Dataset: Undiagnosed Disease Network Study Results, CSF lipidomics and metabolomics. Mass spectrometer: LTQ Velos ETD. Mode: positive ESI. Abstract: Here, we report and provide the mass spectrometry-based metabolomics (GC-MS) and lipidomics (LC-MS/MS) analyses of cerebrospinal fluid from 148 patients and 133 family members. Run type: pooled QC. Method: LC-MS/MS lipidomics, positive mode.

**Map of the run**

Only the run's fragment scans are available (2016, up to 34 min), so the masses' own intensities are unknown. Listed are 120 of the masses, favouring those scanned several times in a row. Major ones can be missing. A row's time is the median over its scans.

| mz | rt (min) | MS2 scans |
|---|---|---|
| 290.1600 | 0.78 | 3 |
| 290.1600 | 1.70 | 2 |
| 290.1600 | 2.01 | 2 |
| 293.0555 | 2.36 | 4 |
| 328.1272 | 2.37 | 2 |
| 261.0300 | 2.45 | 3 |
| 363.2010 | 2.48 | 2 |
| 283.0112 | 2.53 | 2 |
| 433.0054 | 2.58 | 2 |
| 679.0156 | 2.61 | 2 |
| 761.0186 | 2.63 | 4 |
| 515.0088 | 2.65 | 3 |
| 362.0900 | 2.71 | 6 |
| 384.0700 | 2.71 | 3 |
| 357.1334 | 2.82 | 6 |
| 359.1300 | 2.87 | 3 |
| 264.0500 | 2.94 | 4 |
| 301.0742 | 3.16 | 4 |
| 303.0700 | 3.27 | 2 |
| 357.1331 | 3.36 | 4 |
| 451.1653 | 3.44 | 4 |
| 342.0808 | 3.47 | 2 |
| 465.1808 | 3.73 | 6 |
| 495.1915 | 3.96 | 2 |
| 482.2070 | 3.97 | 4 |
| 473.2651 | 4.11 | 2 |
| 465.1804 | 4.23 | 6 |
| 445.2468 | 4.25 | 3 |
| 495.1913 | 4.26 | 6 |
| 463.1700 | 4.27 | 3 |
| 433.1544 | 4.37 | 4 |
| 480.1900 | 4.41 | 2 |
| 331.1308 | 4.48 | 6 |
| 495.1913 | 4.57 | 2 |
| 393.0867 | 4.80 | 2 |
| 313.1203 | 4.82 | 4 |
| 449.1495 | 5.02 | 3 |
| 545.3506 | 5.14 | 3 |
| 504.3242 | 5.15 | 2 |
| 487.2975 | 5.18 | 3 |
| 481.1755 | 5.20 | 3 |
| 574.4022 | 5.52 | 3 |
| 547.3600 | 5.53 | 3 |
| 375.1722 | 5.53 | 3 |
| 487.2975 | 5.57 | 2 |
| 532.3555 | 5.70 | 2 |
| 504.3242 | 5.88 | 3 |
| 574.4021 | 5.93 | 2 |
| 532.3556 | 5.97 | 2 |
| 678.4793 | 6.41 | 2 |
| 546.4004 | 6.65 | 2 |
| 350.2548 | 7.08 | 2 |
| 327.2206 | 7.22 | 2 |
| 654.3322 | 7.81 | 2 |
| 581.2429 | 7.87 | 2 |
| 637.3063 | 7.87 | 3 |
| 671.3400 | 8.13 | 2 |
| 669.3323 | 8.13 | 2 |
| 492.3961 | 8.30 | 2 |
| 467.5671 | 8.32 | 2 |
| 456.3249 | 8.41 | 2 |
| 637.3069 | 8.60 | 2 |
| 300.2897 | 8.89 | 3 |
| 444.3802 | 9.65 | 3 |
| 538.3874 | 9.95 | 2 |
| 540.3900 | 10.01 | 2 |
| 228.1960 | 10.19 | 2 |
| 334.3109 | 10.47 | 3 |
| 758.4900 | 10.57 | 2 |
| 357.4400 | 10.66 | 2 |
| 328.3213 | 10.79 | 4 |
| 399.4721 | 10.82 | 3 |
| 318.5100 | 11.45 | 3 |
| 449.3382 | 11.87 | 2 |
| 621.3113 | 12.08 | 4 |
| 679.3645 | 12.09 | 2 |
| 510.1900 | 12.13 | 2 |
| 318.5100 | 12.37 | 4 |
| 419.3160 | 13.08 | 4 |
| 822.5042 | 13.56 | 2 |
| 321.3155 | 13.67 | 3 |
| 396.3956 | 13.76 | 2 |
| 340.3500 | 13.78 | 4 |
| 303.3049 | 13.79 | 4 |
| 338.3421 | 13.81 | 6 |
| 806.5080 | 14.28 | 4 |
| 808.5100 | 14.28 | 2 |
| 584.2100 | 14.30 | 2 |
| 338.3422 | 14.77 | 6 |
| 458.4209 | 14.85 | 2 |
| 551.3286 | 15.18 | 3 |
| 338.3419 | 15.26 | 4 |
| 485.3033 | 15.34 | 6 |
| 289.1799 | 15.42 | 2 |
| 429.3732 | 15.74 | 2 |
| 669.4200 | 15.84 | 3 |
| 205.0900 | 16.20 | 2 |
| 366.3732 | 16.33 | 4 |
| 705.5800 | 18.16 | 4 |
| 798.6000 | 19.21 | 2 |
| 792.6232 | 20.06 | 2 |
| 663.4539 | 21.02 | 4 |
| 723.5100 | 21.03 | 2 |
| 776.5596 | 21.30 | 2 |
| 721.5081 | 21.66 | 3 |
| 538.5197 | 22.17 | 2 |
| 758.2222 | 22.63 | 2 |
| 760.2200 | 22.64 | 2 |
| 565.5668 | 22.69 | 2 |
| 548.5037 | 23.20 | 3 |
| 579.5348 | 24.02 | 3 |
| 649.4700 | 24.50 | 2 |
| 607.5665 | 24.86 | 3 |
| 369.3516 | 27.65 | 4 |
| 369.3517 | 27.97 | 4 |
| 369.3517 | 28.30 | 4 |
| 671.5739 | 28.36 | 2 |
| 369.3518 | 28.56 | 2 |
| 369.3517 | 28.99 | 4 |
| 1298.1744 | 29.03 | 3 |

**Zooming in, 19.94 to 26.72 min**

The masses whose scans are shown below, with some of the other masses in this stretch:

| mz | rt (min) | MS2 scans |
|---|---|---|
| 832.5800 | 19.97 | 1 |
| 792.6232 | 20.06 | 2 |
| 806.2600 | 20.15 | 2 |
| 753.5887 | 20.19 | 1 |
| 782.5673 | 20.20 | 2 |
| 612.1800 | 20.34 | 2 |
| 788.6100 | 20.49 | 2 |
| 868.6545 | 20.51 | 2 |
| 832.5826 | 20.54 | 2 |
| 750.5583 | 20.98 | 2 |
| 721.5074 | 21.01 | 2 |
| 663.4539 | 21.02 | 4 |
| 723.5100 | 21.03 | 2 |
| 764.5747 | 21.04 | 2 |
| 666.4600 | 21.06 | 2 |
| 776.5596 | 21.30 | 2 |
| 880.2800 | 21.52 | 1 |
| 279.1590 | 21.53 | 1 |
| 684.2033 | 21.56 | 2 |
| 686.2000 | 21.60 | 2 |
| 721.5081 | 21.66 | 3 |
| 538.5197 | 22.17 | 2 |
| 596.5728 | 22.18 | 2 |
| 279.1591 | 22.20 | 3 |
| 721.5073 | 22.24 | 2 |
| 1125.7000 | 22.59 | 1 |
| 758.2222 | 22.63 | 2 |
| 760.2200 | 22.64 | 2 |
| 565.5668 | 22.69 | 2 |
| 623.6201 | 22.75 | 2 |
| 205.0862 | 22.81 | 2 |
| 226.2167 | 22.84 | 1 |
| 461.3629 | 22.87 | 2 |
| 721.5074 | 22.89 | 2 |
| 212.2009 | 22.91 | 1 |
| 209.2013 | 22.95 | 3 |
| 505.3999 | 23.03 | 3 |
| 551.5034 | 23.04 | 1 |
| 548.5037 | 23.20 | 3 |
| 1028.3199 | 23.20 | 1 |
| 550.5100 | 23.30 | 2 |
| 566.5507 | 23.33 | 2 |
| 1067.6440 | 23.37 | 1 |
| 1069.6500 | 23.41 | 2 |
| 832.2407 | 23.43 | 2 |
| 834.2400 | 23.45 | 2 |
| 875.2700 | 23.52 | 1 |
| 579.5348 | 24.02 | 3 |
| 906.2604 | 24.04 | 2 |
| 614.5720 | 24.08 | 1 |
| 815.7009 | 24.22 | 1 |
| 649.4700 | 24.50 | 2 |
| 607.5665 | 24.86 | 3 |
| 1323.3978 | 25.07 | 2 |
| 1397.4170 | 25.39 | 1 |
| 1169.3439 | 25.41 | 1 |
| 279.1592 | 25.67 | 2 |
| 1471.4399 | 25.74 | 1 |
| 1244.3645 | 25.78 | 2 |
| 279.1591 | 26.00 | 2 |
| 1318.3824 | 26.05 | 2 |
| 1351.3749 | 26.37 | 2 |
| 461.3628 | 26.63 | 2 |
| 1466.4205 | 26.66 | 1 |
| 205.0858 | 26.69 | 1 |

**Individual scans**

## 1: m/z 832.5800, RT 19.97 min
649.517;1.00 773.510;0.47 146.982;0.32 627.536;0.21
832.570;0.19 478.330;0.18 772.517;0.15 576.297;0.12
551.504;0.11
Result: Ion formula C46H84NNaO8P+; adduct and structure open. Class: Glycerophospholipids.
Annotated peaks: m/z 146.982 C2H5NaO4P+ | m/z 773.510 C43H75NaO8P+ (loss of C3H9N)

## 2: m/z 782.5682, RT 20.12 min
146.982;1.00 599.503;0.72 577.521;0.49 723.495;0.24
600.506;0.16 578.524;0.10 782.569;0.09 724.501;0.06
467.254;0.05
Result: Lipid PC 34:1 (C42H82NO8P, [M+Na]+); chains and positions are not fixed.
Annotated peaks: m/z 146.982 C2H5NaO4P+ | m/z 467.254 C23H41NaO6P+ | m/z 577.521 C37H69O4+ | m/z 723.495 C39H73NaO8P+ (loss of C3H9N) | m/z 782.569 C42H82NNaO8P+ precursor

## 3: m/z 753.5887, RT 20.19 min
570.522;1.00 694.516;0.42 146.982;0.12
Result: Lipid SM 36:1;O2 (C41H83N2O6P, [M+Na]+); chains and positions are not fixed.
Annotated peaks: m/z 146.982 C2H5NaO4P+ | m/z 570.522 C36H69NNaO2+ | m/z 694.516 C38H74NNaO6P+ (loss of C3H9N)

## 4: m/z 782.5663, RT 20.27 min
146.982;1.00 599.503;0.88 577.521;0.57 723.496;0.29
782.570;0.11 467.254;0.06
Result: Ion formula C42H82NNaO8P+; adduct and structure open. Class: Glycerophospholipids.
Annotated peaks: m/z 146.982 C2H5NaO4P+ | m/z 467.254 C23H41NaO6P+ | m/z 577.521 C37H69O4+ | m/z 723.496 C39H73NaO8P+ (loss of C3H9N) | m/z 782.570 C42H82NNaO8P+ precursor

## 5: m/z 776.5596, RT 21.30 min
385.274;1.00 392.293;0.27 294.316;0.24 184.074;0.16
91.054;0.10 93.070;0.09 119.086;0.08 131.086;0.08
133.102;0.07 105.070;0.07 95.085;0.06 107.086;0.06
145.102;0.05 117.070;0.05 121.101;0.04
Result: Ion formula C45H79NO7P+; adduct and structure open. Class: Glycerophospholipids.
Annotated peaks: m/z 91.054 C7H7+ | m/z 93.070 C7H9+ | m/z 95.085 C7H11+ | m/z 105.070 C8H9+ | m/z 107.086 C8H11+ | m/z 117.070 C9H9+ | m/z 119.086 C9H11+ | m/z 121.101 C9H13+ | m/z 131.086 C10H11+ | m/z 133.102 C10H13+ | m/z 145.102 C11H13+ | m/z 184.074 C5H15NO4P+ | m/z 294.316 C20H40N+ | m/z 385.274 C25H37O3+ | m/z 392.293 C20H43NO4P+

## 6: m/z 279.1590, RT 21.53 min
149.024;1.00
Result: C16H23O4+; most likely C16H22O4 as [M+H]+. No structure assigned. Class: Benzene and substituted derivatives.
Annotated peaks: m/z 149.024 C8H5O3+

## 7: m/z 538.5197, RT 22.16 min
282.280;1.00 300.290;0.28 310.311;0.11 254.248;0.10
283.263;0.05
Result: C34H68NO3+; most likely C34H67NO3 as [M+H]+. No structure assigned. Class: Fatty Acyls.
Structure candidates for C34H67NO3 [M+H]+, most likely first: 25% 2-(hexadecanoylamino)ethyl hexadecanoate, CCCCCCCCCCCCCCCC(=O)NCCOC(=O)CCCCCCCCCCCCCCC | 6% N-hexadecanoyl-N-(2-hydroxyethyl)hexadecanamide, CCCCCCCCCCCCCCCC(=O)N(CCO)C(=O)CCCCCCCCCCCCCCC | 69% other
Annotated peaks: m/z 254.248 C16H32NO+ | m/z 282.280 C18H36NO+ | m/z 283.263 C18H35O2+ | m/z 300.290 C18H38NO2+ | m/z 310.311 C20H40NO+

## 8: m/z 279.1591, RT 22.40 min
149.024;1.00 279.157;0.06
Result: C16H23O4+; most likely C16H22O4 as [M+H]+. No structure assigned. Class: Benzene and substituted derivatives.
Structure candidates for C16H22O4 [M+H]+, most likely first: 34% Dibutyl phthalate, CCCCOC(=O)c1ccccc1C(=O)OCCCC | 7% Octyl hydrogen phthalate, CCCCCCCCOC(=O)c1ccccc1C(=O)O | 6% Diisobutyl phthalate, CC(C)COC(=O)c1ccccc1C(=O)OCC(C)C | 53% other
Annotated peaks: m/z 149.024 C8H5O3+ | m/z 279.157 C16H23O4+ precursor

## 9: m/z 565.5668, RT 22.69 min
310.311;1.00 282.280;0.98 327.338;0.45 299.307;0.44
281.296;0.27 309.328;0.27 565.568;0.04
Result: Ion formula C36H73N2O2+; adduct and structure open. Class: Fatty Acyls.
Annotated peaks: m/z 281.296 C18H37N2+ | m/z 282.280 C18H36NO+ | m/z 299.307 C18H39N2O+ | m/z 309.328 C20H41N2+ | m/z 310.311 C20H40NO+ | m/z 327.338 C20H43N2O+ | m/z 565.568 C36H73N2O2+ precursor

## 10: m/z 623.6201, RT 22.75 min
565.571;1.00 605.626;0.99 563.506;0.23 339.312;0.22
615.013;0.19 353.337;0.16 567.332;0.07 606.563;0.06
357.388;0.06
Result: Likely inorganic or metal-containing ion. A better scan would help confirm this.

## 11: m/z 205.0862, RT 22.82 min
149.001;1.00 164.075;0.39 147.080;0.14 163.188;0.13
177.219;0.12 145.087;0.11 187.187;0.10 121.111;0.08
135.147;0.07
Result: Tentative composition C12H13O3+. A better scan would help confirm this. Much of the strong signal is not assigned to this ion.

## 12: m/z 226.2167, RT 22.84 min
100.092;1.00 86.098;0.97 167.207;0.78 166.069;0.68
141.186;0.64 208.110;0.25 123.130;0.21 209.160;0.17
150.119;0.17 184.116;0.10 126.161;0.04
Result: Tentative composition C14H28NO+. A better scan would help confirm this. Much of the strong signal is not assigned to this ion.

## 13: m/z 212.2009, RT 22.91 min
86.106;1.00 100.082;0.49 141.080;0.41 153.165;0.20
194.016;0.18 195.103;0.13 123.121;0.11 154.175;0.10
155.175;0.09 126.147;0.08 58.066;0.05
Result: Tentative composition C13H26NO+. A better scan would help confirm this. Much of the strong signal is not assigned to this ion.

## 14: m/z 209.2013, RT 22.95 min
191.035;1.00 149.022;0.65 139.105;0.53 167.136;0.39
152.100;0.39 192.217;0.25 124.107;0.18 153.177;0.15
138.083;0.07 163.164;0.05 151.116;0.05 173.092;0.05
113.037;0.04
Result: Ion formula C13H25N2+; adduct and structure open. A better scan would help confirm this. Much of the strong signal is not assigned to this ion.

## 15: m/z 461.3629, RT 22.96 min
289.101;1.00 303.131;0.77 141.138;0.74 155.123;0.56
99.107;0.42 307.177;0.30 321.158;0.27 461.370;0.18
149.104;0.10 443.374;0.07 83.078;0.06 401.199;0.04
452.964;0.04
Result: Ion formula C29H49O4+; adduct and structure open. A better scan would help confirm this. Much of the strong signal is not assigned to this ion.

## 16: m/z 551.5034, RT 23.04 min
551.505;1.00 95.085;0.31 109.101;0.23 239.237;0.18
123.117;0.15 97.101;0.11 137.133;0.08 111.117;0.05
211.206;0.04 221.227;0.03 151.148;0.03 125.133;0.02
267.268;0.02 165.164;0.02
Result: Ion formula C35H67O4+; adduct and structure open. Class: Glycerolipids.
Annotated peaks: m/z 95.085 C7H11+ | m/z 97.101 C7H13+ | m/z 109.101 C8H13+ | m/z 111.117 C8H15+ | m/z 123.117 C9H15+ | m/z 125.133 C9H17+ | m/z 137.133 C10H17+ | m/z 151.148 C11H19+ | m/z 165.164 C12H21+ | m/z 211.206 C14H27O+ | m/z 221.227 C16H29+ | m/z 239.237 C16H31O+ | m/z 267.268 C18H35O+ | m/z 551.505 C35H67O4+ precursor

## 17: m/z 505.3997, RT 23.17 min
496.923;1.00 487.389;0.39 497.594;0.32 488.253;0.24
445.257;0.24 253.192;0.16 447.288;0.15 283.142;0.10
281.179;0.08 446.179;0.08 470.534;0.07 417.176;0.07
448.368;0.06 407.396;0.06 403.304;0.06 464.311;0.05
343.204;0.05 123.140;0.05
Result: Tentative composition C30H53N2O4+. A better scan would help confirm this.

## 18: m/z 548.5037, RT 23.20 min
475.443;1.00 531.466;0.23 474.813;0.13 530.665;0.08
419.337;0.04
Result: Ion formula C35H66NO3+; adduct and structure open. A better scan would help confirm this. Much of the strong signal is not assigned to this ion.

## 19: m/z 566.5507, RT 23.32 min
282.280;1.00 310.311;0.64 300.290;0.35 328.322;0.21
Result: Ion formula C36H72NO3+; adduct and structure open. Class: Fatty Acyls.
Annotated peaks: m/z 282.280 C18H36NO+ | m/z 300.290 C18H38NO2+ | m/z 310.311 C20H40NO+ | m/z 328.322 C20H42NO2+

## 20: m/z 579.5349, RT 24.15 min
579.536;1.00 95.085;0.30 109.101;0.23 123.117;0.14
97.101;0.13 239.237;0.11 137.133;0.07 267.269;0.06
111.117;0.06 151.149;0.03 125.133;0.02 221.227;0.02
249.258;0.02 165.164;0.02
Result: Ion formula C37H71O4+; adduct and structure open. Class: Glycerolipids.
Annotated peaks: m/z 95.085 C7H11+ | m/z 97.101 C7H13+ | m/z 109.101 C8H13+ | m/z 111.117 C8H15+ | m/z 123.117 C9H15+ | m/z 125.133 C9H17+ | m/z 137.133 C10H17+ | m/z 151.149 C11H19+ | m/z 165.164 C12H21+ | m/z 221.227 C16H29+ | m/z 239.237 C16H31O+ | m/z 249.258 C18H33+ | m/z 267.269 C18H35O+ | m/z 579.536 C37H71O4+ precursor

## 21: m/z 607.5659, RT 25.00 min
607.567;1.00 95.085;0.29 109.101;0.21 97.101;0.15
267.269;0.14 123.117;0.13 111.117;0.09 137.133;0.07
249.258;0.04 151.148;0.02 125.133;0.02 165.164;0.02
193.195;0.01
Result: Ion formula C39H75O4+; adduct and structure open. Class: Glycerolipids.
Annotated peaks: m/z 95.085 C7H11+ | m/z 97.101 C7H13+ | m/z 109.101 C8H13+ | m/z 111.117 C8H15+ | m/z 123.117 C9H15+ | m/z 125.133 C9H17+ | m/z 137.133 C10H17+ | m/z 151.148 C11H19+ | m/z 165.164 C12H21+ | m/z 193.195 C14H25+ | m/z 249.258 C18H33+ | m/z 267.269 C18H35O+ | m/z 607.567 C39H75O4+ precursor

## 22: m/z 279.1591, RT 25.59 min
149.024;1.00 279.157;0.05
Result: C16H23O4+; most likely C16H22O4 as [M+H]+. No structure assigned. Class: Benzene and substituted derivatives.
Annotated peaks: m/z 149.024 C8H5O3+ | m/z 279.157 C16H23O4+ precursor

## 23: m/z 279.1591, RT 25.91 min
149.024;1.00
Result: C16H23O4+; most likely C16H22O4 as [M+H]+. No structure assigned. Class: Benzene and substituted derivatives.
Annotated peaks: m/z 149.024 C8H5O3+

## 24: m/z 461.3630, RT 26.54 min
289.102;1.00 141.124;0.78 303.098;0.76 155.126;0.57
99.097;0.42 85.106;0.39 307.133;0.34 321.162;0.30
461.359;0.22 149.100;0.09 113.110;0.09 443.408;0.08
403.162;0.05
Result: Tentative composition C29H49O4+. A better scan would help confirm this. Much of the strong signal is not assigned to this ion.

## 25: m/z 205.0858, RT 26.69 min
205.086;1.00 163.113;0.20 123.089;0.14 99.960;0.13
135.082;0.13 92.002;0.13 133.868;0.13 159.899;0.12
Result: Tentative composition C12H13O3+. A better scan would help confirm this.

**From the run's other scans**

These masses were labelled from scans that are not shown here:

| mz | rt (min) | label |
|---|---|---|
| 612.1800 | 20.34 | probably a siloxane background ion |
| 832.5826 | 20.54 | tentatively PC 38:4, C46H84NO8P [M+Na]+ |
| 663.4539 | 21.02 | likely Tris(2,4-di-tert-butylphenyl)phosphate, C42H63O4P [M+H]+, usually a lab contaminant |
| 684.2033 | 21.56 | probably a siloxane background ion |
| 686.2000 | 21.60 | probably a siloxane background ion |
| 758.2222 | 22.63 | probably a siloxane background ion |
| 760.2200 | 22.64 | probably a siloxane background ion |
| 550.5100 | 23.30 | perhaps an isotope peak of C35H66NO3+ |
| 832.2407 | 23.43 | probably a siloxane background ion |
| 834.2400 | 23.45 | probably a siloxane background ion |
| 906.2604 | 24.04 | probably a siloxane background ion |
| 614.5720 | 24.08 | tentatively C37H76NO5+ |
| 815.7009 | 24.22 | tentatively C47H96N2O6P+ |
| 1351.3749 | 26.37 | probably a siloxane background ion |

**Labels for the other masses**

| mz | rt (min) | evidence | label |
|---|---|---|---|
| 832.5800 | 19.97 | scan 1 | C46H84NNaO8P+ |
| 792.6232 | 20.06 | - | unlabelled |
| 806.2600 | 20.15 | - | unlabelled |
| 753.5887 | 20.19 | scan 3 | SM 36:1;O2, C41H83N2O6P [M+Na]+ |
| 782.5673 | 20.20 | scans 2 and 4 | PC 34:1, C42H82NO8P [M+Na]+ |
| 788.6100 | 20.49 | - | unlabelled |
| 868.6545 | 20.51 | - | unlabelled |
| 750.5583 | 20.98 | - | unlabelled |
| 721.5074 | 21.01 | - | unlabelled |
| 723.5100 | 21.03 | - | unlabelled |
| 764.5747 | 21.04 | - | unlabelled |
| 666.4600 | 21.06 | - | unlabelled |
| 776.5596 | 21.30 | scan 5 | C45H79NO7P+ |
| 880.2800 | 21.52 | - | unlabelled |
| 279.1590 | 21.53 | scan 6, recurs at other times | probably C16H22O4 [M+H]+ (perhaps background, or a peak's tail) |
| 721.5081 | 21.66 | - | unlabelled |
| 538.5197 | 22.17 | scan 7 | probably C34H67NO3 [M+H]+ |
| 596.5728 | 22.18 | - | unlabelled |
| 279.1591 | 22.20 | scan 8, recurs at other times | probably C16H22O4 [M+H]+ (perhaps background, or a peak's tail) |
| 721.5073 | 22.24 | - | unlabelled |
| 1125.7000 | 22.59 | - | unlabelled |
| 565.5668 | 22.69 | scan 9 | C36H73N2O2+ |
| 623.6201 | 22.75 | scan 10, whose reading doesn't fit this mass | unlabelled |
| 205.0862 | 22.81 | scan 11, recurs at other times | tentatively C12H13O3+ (the spectrum may be mixed) (perhaps background, or a peak's tail) |
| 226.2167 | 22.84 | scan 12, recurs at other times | tentatively C14H28NO+ (the spectrum may be mixed) (perhaps background, or a peak's tail) |
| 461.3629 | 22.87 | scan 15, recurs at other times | probably C29H49O4+ (the spectrum may be mixed) (perhaps background, or a peak's tail) |
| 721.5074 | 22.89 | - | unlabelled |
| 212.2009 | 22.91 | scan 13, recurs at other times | tentatively C13H26NO+ (the spectrum may be mixed) (perhaps background, or a peak's tail) |
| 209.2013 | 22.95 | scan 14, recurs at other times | probably C13H25N2+ (the spectrum may be mixed) (perhaps background, or a peak's tail) |
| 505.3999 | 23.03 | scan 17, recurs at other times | tentatively C30H53N2O4+ (perhaps background, or a peak's tail) |
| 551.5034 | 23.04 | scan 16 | C35H67O4+ |
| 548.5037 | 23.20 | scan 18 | probably C35H66NO3+ (the spectrum may be mixed) |
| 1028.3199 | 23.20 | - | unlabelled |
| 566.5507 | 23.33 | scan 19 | C36H72NO3+ |
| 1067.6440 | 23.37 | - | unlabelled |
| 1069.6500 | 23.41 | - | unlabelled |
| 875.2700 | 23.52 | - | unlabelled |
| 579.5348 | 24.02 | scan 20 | C37H71O4+ |
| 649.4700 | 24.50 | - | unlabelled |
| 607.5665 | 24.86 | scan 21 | C39H75O4+ |
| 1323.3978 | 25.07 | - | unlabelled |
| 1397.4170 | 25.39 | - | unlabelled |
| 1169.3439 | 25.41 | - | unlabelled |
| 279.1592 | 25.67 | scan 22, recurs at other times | probably C16H22O4 [M+H]+ (perhaps background, or a peak's tail) |
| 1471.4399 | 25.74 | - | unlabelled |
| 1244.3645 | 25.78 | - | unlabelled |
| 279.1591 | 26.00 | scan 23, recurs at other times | probably C16H22O4 [M+H]+ (perhaps background, or a peak's tail) |
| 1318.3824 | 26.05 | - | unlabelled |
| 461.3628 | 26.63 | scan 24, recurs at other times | tentatively C29H49O4+ (the spectrum may be mixed) (perhaps background, or a peak's tail) |
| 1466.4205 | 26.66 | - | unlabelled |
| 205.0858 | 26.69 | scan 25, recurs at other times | tentatively C12H13O3+ (perhaps background, or a peak's tail) |